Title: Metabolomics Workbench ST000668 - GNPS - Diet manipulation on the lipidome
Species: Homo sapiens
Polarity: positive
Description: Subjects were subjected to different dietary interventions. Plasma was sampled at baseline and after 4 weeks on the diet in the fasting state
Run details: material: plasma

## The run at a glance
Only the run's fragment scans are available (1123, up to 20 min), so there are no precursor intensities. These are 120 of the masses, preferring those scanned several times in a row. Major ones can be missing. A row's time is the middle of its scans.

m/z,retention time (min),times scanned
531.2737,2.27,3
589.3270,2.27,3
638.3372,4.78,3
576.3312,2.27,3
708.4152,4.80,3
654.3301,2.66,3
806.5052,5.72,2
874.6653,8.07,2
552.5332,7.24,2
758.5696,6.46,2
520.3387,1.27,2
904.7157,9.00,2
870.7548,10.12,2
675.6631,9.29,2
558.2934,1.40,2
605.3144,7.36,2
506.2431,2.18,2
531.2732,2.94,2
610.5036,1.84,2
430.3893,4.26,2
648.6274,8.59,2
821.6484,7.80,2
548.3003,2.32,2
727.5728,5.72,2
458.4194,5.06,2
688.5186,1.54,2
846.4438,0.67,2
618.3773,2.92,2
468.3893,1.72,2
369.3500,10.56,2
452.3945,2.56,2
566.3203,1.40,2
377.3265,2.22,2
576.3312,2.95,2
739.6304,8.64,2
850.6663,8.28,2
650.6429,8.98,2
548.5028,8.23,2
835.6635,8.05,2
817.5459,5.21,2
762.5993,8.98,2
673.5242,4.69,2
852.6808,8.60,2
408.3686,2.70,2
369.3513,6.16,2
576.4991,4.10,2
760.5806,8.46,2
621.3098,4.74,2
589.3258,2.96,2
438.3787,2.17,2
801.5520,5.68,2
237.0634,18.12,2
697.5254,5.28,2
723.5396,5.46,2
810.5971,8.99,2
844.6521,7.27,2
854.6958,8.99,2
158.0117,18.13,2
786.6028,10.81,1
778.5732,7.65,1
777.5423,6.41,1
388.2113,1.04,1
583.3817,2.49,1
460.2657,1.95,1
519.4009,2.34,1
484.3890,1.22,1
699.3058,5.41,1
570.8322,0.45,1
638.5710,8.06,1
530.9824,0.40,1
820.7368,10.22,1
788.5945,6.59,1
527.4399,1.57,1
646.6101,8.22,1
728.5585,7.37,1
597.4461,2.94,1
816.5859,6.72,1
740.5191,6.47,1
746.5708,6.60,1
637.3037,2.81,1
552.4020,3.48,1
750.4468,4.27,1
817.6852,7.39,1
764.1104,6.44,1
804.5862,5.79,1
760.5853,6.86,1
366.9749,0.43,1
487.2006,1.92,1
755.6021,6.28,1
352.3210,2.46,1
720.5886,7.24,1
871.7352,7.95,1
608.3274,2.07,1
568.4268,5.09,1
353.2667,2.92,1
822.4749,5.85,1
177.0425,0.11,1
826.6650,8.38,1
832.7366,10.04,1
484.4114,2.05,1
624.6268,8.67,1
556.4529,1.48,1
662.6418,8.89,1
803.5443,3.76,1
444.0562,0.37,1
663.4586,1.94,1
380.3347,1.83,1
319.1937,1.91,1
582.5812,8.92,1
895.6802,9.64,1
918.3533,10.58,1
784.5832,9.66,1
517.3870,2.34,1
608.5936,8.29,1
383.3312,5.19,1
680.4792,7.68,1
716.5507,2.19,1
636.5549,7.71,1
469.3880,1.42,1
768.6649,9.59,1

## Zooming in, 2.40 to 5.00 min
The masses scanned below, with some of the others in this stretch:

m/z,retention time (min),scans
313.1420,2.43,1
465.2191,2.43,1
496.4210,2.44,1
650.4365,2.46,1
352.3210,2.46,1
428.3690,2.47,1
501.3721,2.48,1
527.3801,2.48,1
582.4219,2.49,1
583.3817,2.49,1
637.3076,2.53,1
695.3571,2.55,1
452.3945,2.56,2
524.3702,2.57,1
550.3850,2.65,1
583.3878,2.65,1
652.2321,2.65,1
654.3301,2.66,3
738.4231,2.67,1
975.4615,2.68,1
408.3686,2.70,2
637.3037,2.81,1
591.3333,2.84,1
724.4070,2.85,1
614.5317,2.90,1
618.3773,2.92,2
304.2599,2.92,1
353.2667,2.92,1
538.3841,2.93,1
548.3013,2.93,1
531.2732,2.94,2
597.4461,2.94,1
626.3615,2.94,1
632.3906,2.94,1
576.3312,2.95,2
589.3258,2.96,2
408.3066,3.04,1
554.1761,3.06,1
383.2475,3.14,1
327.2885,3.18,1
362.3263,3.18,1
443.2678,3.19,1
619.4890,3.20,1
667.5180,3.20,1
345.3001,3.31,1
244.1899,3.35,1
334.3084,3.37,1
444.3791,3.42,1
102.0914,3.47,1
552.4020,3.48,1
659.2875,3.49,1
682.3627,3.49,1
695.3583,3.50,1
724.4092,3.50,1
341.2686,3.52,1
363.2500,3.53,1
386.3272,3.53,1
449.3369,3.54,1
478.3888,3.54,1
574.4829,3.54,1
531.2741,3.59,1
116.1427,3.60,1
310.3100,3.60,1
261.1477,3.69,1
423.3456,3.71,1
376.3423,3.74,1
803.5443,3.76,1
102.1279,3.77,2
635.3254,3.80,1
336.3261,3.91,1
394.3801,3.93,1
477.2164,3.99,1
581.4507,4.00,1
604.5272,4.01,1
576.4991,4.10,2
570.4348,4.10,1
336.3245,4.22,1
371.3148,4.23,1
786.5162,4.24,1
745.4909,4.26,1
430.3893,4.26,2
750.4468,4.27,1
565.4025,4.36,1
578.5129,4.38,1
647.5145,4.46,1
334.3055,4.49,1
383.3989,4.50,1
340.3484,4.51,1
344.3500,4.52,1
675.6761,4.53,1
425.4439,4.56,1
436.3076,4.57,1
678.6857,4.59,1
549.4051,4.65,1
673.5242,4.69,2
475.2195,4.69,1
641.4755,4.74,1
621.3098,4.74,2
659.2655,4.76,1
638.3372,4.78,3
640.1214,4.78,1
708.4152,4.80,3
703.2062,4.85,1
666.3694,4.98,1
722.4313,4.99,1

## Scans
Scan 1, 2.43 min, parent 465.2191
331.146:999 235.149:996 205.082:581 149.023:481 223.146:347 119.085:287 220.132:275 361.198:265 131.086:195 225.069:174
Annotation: Low-mass fragments fit 131.086 C10H11+. No confident formula. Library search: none.

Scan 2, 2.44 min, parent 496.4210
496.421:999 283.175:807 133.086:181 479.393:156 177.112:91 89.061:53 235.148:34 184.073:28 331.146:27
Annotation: C26H58NO7+; most likely C26H54O7 as [M+NH4]+. No structure assigned. Likely class: Organooxygen compounds.
Peaks:
  283.175: C12H27O7+
  479.393: C26H55O7+ (loss of NH3)
  496.421: precursor

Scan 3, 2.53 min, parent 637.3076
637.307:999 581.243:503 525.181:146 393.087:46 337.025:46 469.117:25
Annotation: Ion formula probably C33H51O8P2+. Another ion of the same compound would help confirm this.
Peaks:
  393.087: C15H23O8P2+
  469.117: C21H27O8P2+
  525.181: C25H35O8P2+
  581.243: C29H43O8P2+ (loss of C4H8)
  637.307: precursor

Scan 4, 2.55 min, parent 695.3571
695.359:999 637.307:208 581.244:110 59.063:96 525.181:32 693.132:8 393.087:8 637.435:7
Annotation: Ion formula probably C35H57N2O8P2+. Another ion of the same compound would help confirm this.
Peaks:
  525.181: C25H35O8P2+
  581.244: C29H43O8P2+
  637.307: C33H51O8P2+ (loss of C2H6N2)
  695.359: precursor

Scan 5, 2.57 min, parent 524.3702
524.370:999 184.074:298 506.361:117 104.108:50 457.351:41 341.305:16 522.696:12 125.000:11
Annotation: Lipid: LPC 18:0 (C26H54NO7P, [M+H]+). The spectrum gives chain length, not branching or attachment site.
Peaks:
  104.108: C5H14NO+
  184.074: C5H15NO4P+
  341.305: C21H41O3+
  506.361: C26H53NO6P+ (loss of H2O)
  524.370: precursor

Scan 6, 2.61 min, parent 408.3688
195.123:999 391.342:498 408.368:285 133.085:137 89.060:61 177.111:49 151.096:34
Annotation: Tentatively 2-[2-[2-(2-tetradecoxyethoxy)ethoxy]ethoxy]ethanol, CCCCCCCCCCCCCCOCCOCCOCCOCCO or a related isomer (C22H46O5, [M+NH4]+).
Peaks:
  195.123: C8H19O5+
  391.342: C22H47O5+ (loss of NH3)
  408.368: precursor

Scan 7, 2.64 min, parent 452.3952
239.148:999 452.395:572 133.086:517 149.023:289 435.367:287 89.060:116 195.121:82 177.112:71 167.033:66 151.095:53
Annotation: Tentatively CCCCCCCCCCCCCCOCCOCCOCCOCCOCCO or a related isomer (C24H50O6, [M+NH4]+). Likely class: Organooxygen compounds.
Chance of each structure for C24H50O6 [M+NH4]+:
  CCCCCCCCCCCCCCOCCOCCOCCOCCOCCO: 0.43
  CCCCCCCCCCCCC(C)OCCOCCOCCOCCOCCO (in silico): 0.05
  other: 0.52
Peaks:
  239.148: C10H23O6+
  435.367: C24H51O6+ (loss of NH3)
  452.395: precursor

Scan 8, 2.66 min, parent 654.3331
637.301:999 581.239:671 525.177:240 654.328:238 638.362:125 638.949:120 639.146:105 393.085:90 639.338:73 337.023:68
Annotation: [M+NH4]+ of C33H50O8P2; best candidate, uncertain: CC(C)(C)c1ccc(OP2(=O)OCC3(CO2)COP(=O)(Oc2ccc(C(C)(C)C)cc2C(C)(C)C)OC3)c(C(C)(C)C)c1.
Chance of each structure for C33H50O8P2 [M+NH4]+:
  CC(C)(C)c1ccc(OP2(=O)OCC3(CO2)COP(=O)(Oc2ccc(C(C)(C)C)cc2C(C)(C)C)OC3)c(C(C)(C)C)c1: 0.61
  other: 0.39
Peaks:
  337.023: C11H15O8P2+
  393.085: C15H23O8P2+
  525.177: C25H35O8P2+
  581.239: C29H43O8P2+ (loss of C4H11N)
  637.301: C33H51O8P2+ (loss of NH3)
  654.328: precursor

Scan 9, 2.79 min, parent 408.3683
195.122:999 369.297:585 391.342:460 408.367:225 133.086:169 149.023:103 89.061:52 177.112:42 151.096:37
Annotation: C22H50NO5+; most likely C22H46O5 as [M+NH4]+. No structure assigned. Likely class: Organooxygen compounds.
Chance of each structure for C22H46O5 [M+NH4]+:
  2-[2-[2-(2-tetradecoxyethoxy)ethoxy]ethoxy]ethanol, CCCCCCCCCCCCCCOCCOCCOCCOCCO: 0.50
  other: 0.50
Peaks:
  195.122: C8H19O5+
  391.342: C22H47O5+ (loss of NH3)
  408.367: precursor

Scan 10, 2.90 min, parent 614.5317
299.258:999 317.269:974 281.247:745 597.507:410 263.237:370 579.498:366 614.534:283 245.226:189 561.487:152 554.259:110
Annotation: The ion is C36H72NO6+.
Peaks:
  245.226: C18H29+
  263.237: C18H31O+
  281.247: C18H33O2+
  299.258: C18H35O3+
  317.269: C18H37O4+
  561.487: C36H65O4+ (loss of 2 H2O + NH3)
  579.498: C36H67O5+ (loss of H2O + NH3)
  597.507: C36H69O6+ (loss of NH3)
  614.534: precursor

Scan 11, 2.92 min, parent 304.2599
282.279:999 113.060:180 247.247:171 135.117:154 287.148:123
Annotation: The ion is C18H35NNaO+. Another ion of the same compound would help confirm this. Some main peaks are unassigned, so the spectrum may be mixed.

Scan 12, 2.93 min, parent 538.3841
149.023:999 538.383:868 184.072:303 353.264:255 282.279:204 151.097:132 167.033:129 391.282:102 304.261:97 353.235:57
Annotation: lysophosphatidylcholine; LPC 19:0; C27H56NO7P; [M+H]+.
Peaks:
  149.023: C8H5O3+
  151.097: C6H15O4+
  167.033: C8H7O4+
  184.072: C5H15NO4P+
  282.279: C18H36NO+
  391.282: C24H39O4+
  538.383: precursor

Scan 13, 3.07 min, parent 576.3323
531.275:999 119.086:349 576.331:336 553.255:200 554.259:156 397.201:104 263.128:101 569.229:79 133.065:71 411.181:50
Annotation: Losses from the precursor: C2H7N to 531.275. Low-mass fragments fit 119.086 C9H11+. No confident formula. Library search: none.

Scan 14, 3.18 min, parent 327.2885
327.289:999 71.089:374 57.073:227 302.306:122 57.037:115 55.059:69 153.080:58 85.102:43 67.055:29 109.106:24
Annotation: Ion formula probably C20H39O3+. A better scan would help confirm this.

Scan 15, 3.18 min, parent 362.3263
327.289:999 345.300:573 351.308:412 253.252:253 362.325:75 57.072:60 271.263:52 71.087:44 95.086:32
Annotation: Likely the lipid MG 17:0 (C20H40O4, [M+NH4]+).
Peaks:
  253.252: C17H33O+
  271.263: C17H35O2+ (loss of C3H9NO2)
  327.289: C20H39O3+ (loss of H2O + NH3)
  345.300: C20H41O4+ (loss of NH3)
  362.325: precursor

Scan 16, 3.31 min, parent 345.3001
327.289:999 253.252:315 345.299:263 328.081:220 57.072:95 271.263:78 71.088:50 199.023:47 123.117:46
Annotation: A weak lead: MG 17:0, C20H40O4, [M+H]+. A better scan would help confirm this.
Peaks:
  123.117: C9H15+
  253.252: C17H33O+ (loss of C3H8O3)
  271.263: C17H35O2+ (loss of C3H6O2)
  327.289: C20H39O3+ (loss of H2O)
  345.299: precursor

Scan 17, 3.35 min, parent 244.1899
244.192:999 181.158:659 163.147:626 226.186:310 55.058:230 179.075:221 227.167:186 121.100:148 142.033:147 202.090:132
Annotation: The ion is C13H26NO3+.

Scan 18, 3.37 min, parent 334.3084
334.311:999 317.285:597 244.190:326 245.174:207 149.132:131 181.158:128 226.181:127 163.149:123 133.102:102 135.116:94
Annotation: Ion formula probably C22H40NO+.
Chance of each structure for C22H39NO [M+H]+:
  cyclohenicos-3-yne-1-carboxamide, NC(=O)C1CC#CCCCCCCCCCCCCCCCCC1: 0.07
  cyclohenicos-4-yne-1-carboxamide, NC(=O)C1CCC#CCCCCCCCCCCCCCCCC1: 0.05
  other: 0.88
Peaks:
  133.102: C10H13+
  135.116: C10H15+
  149.132: C11H17+
  163.149: C12H19+
  181.158: C12H21O+
  317.285: C22H37O+ (loss of NH3)
  334.311: precursor

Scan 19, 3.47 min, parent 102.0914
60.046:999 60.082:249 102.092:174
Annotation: Ion formula probably C5H12NO+. A better scan would help confirm this. Some main peaks are unassigned, so the spectrum may be mixed.

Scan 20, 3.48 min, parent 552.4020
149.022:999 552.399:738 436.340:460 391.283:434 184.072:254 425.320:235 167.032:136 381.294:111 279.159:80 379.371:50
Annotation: Ion formula probably C28H59NO7P+. A better scan would help confirm this.

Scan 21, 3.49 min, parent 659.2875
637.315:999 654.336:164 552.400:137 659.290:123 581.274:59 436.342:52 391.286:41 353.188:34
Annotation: Ion formula probably C33H50NaO8P2+. Some main peaks are unassigned, so the spectrum may be mixed.

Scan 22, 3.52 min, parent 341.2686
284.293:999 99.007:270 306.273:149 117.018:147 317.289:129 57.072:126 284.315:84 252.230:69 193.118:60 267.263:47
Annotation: Ion formula probably C20H37O4+. A better scan would help confirm this. Some main peaks are unassigned, so the spectrum may be mixed.

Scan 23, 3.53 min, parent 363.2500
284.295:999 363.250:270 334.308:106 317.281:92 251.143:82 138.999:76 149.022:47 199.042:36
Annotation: The ion is C20H36NaO4+. A better scan would help confirm this. Some main peaks are unassigned, so the spectrum may be mixed.

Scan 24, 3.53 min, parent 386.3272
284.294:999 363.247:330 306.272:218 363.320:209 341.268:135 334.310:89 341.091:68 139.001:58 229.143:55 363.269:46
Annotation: Ion formula probably C22H44NO4+.
Peaks:
  229.143: C12H21O4+
  284.294: C18H38NO+
  341.268: C20H37O4+ (loss of C2H7N)

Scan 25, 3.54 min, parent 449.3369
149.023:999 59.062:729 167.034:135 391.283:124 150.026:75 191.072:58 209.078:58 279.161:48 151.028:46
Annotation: Ion formula probably C26H45N2O4+. Another ion of the same compound would help confirm this.
Peaks:
  149.023: C8H5O3+
  167.034: C8H7O4+
  191.072: C11H11O3+
  279.161: C16H23O4+
  391.283: C24H39O4+ (loss of C2H6N2)

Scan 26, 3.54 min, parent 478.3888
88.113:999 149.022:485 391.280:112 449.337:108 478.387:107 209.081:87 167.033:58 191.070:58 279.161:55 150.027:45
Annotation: Ion formula probably C29H52NO4+. A better scan would help confirm this.

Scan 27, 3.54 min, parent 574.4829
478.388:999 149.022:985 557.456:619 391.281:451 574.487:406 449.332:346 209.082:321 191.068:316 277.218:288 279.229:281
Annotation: Ion formula probably C36H64NO4+.
Peaks:
  149.022: C8H5O3+
  209.082: C11H13O4+
  277.218: C18H29O2+
  478.388: C29H52NO4+ (loss of C7H12)
  557.456: C36H61O4+ (loss of NH3)
  574.487: precursor

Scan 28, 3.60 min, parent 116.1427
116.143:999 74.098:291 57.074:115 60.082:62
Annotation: C7H18N+; most likely C7H17N as [M+H]+. No structure assigned. Likely class: Organonitrogen compounds. A better scan would help confirm this.
Chance of each structure for C7H17N [M+H]+:
  Butylisopropylamine, CCCCNC(C)C: 0.06
  CCCN(CC)CC: 0.05
  other: 0.89
Peaks:
  74.098: C4H12N+ (loss of C3H6)
  116.143: precursor

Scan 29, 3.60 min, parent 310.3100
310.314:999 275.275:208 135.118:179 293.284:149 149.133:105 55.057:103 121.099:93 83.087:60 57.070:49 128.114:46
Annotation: Losses from the precursor: NH3 to 293.284, H2O + NH3 to 275.275. Low-mass fragments fit 57.070 C4H9+. No confident formula. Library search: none.

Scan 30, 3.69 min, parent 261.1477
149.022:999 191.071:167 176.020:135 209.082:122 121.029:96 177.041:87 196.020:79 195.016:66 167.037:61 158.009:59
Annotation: The ion is C16H21O3+.
Chance of each structure for C16H22O4 [M+H-H2O]+:
  Dibutyl phthalate, CCCCOC(=O)c1ccccc1C(=O)OCCCC: 0.26
  other: 0.74
Peaks:
  121.029: C7H5O2+
  149.022: C8H5O3+
  191.071: C11H11O3+ (loss of C5H10)

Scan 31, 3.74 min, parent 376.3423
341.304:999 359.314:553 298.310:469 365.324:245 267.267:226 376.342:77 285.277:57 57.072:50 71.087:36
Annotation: The ion is C21H46NO4+. Likely class: Glycerolipids.
Peaks:
  267.267: C18H35O+
  285.277: C18H37O2+ (loss of C3H9NO2)
  298.310: C19H40NO+ (loss of C2H6O3)
  341.304: C21H41O3+ (loss of H2O + NH3)
  359.314: C21H43O4+ (loss of NH3)
  376.342: precursor

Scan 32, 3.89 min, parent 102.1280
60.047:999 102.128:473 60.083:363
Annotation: Ion formula probably C6H16N+. Some main peaks are unassigned, so the spectrum may be mixed.

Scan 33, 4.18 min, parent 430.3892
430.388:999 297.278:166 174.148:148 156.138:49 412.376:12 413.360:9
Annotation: The ion is C25H52NO4+. Likely class: Fatty Acyls.
Peaks:
  156.138: C9H18NO+
  174.148: C9H20NO2+
  297.278: C19H37O2+
  412.376: C25H50NO3+ (loss of H2O)
  413.360: C25H49O4+ (loss of NH3)
  430.388: precursor

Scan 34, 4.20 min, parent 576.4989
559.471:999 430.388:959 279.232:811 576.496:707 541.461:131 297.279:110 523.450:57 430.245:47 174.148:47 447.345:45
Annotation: The ion is C36H66NO4+.
Peaks:
  174.148: C9H20NO2+
  279.232: C18H31O2+
  297.279: C19H37O2+
  430.388: C25H52NO4+
  447.345: C28H47O4+
  523.450: C36H59O2+ (loss of 2 H2O + NH3)
  541.461: C36H61O3+ (loss of H2O + NH3)
  559.471: C36H63O4+ (loss of NH3)
  576.496: precursor

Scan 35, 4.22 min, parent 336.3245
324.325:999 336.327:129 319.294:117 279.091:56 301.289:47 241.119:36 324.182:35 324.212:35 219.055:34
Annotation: Ion formula probably C22H42NO+. A better scan would help confirm this.
Peaks:
  301.289: C22H37+ (loss of H2O + NH3)
  336.327: precursor

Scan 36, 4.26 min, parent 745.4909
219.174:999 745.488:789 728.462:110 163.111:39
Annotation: [M+NH4]+ of C44H61N3O6; best candidate, uncertain: CC(C)(C)c1cc(Cn2c(=O)n(Cc3cc(C(C)(C)C)c(O)c(C(C)(C)C)c3)c(=O)n(Cc3cc(C(C)(C)C)c(O)c(C(C)(C)C)c3)c2=O)ccc1O. Likely class: Benzene and substituted derivatives.
Chance of each structure for C44H61N3O6 [M+NH4]+:
  CC(C)(C)c1cc(Cn2c(=O)n(Cc3cc(C(C)(C)C)c(O)c(C(C)(C)C)c3)c(=O)n(Cc3cc(C(C)(C)C)c(O)c(C(C)(C)C)c3)c2=O)ccc1O: 0.67
  other: 0.33
Peaks:
  219.174: C15H23O+
  728.462: C44H62N3O6+ (loss of NH3)
  745.488: precursor

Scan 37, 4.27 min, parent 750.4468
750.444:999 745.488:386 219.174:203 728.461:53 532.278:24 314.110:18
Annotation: Elutes with scan 36, and together they fit one molecule, C44H61N3O6, as [M+NH4]+ there and [M+Na]+ here. So this ion is probably C44H61N3NaO6+.

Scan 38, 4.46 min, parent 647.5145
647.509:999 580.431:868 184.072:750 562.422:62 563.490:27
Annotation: [M+H]+ of SM 30:1;O2, C35H71N2O6P (rule-based lipid annotation).
Peaks:
  184.072: C5H15NO4P+
  562.422: C30H61NO6P+ (loss of C5H11N)
  647.509: precursor

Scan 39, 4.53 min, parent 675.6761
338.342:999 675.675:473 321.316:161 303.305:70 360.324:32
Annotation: The ion is C44H87N2O2+. Likely class: Fatty Acyls.
Peaks:
  303.305: C22H39+
  321.316: C22H41O+
  338.342: C22H44NO+
  675.675: precursor

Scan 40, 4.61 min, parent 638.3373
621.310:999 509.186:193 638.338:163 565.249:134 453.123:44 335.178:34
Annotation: Ion formula probably C33H54NO7P2+.
Chance of each structure for C33H50O7P2 [M+NH4]+:
  CC(C)(C)c1ccc(OP2OCC3(CO2)COP(=O)(Oc2ccc(C(C)(C)C)cc2C(C)(C)C)OC3)c(C(C)(C)C)c1: 0.39
  other: 0.61
Peaks:
  453.123: C21H27O7P2+
  509.186: C25H35O7P2+
  565.249: C29H43O7P2+ (loss of C4H11N)
  621.310: C33H51O7P2+ (loss of NH3)
  638.338: precursor

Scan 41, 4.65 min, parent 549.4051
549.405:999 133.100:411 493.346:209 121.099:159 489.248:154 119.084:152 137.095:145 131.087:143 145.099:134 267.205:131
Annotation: Losses from the precursor: C4H8 to 493.346. No confident formula. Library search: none.

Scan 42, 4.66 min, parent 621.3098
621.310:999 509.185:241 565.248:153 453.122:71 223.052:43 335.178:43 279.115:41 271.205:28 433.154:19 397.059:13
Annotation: C33H51O7P2+; most likely C33H50O7P2 as [M+H]+. No structure assigned.
Peaks:
  223.052: C11H12O3P+
  271.205: C19H27O+
  279.115: C15H20O3P+
  397.059: C17H19O7P2+
  433.154: C19H31O7P2+
  453.122: C21H27O7P2+
  509.185: C25H35O7P2+
  565.248: C29H43O7P2+ (loss of C4H8)
  621.310: precursor

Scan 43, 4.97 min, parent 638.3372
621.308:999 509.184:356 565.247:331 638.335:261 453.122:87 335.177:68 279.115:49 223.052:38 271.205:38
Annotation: This mass peaks at the same time as that of scan 42, and the two masses fit one molecule, C33H50O7P2, as [M+H]+ there and [M+NH4]+ here. The ion is then C33H54NO7P2+.
Chance of each structure for C33H50O7P2 [M+NH4]+:
  CC(C)(C)c1ccc(OP2OCC3(CO2)COP(=O)(Oc2ccc(C(C)(C)C)cc2C(C)(C)C)OC3)c(C(C)(C)C)c1: 0.39
  other: 0.61
Peaks:
  279.115: C15H20O3P+
  453.122: C21H27O7P2+
  509.184: C25H35O7P2+
  565.247: C29H43O7P2+ (loss of C4H11N)
  621.308: C33H51O7P2+ (loss of NH3)
  638.335: precursor

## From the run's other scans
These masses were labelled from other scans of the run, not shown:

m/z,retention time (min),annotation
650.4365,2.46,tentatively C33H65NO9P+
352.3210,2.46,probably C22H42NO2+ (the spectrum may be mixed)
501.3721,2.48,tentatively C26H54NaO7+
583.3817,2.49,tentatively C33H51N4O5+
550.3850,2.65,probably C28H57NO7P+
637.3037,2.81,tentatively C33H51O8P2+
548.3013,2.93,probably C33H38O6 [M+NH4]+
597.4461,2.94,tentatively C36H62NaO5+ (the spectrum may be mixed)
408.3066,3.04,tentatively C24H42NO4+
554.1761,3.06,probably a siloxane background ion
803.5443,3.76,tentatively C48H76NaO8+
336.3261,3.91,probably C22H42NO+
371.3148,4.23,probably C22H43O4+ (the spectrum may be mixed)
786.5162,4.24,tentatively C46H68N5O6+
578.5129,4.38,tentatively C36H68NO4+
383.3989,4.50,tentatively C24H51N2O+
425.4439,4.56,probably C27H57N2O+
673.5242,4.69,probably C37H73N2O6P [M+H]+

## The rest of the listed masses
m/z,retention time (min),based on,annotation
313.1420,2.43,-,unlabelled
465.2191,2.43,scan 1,unlabelled
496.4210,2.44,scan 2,probably C26H54O7 [M+NH4]+
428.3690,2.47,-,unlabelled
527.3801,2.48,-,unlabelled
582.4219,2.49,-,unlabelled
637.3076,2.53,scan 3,tentatively C33H51O8P2+
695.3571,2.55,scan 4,tentatively C35H57N2O8P2+
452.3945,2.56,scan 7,"tentatively CCCCCCCCCCCCCCOCCOCCOCCOCCOCCO or an isomer, C24H50O6 [M+NH4]+, usually a lab contaminant"
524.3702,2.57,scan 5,"LPC 18:0, C26H54NO7P [M+H]+"
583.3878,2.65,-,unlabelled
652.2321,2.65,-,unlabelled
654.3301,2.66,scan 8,"tentatively CC(C)(C)c1ccc(OP2(=O)OCC3(CO2)COP(=O)(Oc2ccc(C(C)(C)C)cc2C(C)(C)C)OC3)c(C(C)(C)C)c1, C33H50O8P2 [M+NH4]+, usually a lab contaminant"
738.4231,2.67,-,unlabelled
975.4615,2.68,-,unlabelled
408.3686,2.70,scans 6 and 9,"tentatively 2-[2-[2-(2-tetradecoxyethoxy)ethoxy]ethoxy]ethanol or an isomer, C22H46O5 [M+NH4]+, usually a lab contaminant"
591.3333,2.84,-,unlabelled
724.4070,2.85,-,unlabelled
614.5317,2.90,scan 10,C36H72NO6+
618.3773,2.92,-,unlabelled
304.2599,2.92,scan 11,probably C18H35NNaO+ (the spectrum may be mixed)
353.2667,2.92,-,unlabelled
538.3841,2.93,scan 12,"LPC 19:0, C27H56NO7P [M+H]+"
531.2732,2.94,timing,probably [M+H]+ of the molecule that gives 548.3013 (C33H38O6)
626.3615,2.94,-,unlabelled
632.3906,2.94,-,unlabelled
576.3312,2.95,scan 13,unlabelled
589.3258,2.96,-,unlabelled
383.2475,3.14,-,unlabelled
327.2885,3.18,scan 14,tentatively C20H39O3+
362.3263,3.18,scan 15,"likely MG 17:0, C20H40O4 [M+NH4]+"
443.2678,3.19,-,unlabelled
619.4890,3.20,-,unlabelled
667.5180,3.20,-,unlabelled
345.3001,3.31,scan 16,"tentatively MG 17:0, C20H40O4 [M+H]+"
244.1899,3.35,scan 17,probably C13H26NO3+
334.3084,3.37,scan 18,tentatively C22H40NO+
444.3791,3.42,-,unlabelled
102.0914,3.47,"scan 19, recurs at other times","tentatively C5H12NO+ (the spectrum may be mixed) (perhaps background, or a peak's tail)"
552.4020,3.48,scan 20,tentatively C28H59NO7P+
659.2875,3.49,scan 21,tentatively C33H50NaO8P2+ (the spectrum may be mixed)
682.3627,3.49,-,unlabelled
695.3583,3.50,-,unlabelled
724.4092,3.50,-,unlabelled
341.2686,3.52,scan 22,tentatively C20H37O4+ (the spectrum may be mixed)
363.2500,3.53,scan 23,probably C20H36NaO4+ (the spectrum may be mixed)
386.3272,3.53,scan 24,tentatively C22H44NO4+
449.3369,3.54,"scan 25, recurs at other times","tentatively C26H45N2O4+ (perhaps background, or a peak's tail)"
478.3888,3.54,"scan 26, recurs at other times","tentatively C29H52NO4+ (perhaps background, or a peak's tail)"
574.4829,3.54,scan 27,tentatively C36H64NO4+
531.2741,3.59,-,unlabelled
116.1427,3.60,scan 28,probably C7H17N [M+H]+
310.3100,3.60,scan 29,unlabelled
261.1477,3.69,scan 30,C16H21O3+
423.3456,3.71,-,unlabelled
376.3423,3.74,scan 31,C21H46NO4+
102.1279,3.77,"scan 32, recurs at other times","tentatively C6H16N+ (the spectrum may be mixed) (perhaps background, or a peak's tail)"
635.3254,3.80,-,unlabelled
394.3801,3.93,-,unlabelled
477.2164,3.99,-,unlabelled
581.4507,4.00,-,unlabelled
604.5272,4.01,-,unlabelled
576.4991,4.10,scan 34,C36H66NO4+
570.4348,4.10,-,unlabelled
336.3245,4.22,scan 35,tentatively C22H42NO+
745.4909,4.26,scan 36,"tentatively CC(C)(C)c1cc(Cn2c(=O)n(Cc3cc(C(C)(C)C)c(O)c(C(C)(C)C)c3)c(=O)n(Cc3cc(C(C)(C)C)c(O)c(C(C)(C)C)c3)c2=O)ccc1O, C44H61N3O6 [M+NH4]+, usually a lab contaminant"
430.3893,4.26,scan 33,C25H52NO4+
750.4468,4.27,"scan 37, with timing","probably [M+Na]+ of the molecule that gives 745.4909 (C44H61N3O6), usually a lab contaminant"
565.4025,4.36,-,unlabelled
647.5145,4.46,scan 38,"SM 30:1;O2, C35H71N2O6P [M+H]+"
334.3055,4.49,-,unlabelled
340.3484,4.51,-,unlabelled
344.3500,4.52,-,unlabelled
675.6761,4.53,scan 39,C44H87N2O2+
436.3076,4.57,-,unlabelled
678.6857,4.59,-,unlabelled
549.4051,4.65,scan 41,unlabelled
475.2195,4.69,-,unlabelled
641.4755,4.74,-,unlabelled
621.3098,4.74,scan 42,probably C33H50O7P2 [M+H]+
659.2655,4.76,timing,probably [M+K]+ of the molecule that gives 621.3098 (C33H50O7P2)
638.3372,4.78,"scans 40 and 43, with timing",probably [M+NH4]+ of the molecule that gives 621.3098 (C33H50O7P2)
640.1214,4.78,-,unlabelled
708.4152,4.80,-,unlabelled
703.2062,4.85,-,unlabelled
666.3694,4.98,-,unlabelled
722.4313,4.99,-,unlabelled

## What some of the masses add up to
- At 2.93 min, 2 masses probably come from one molecule, C33H38O6: 548.3013 [M+NH4]+ and 531.2732 [M+H]+.
- At 4.26 min, 2 masses probably come from one molecule, tentatively CC(C)(C)c1cc(Cn2c(=O)n(Cc3cc(C(C)(C)C)c(O)c(C(C)(C)C)c3)c(=O)n(Cc3cc(C(C)(C)C)c(O)c(C(C)(C)C)c3)c2=O)ccc1O (C44H61N3O6), usually a lab contaminant: 745.4909 [M+NH4]+ and 750.4468 [M+Na]+.
- At 4.74 min, 3 masses probably come from one molecule, C33H50O7P2: 621.3098 [M+H]+, 638.3372 [M+NH4]+ and 659.2655 [M+K]+.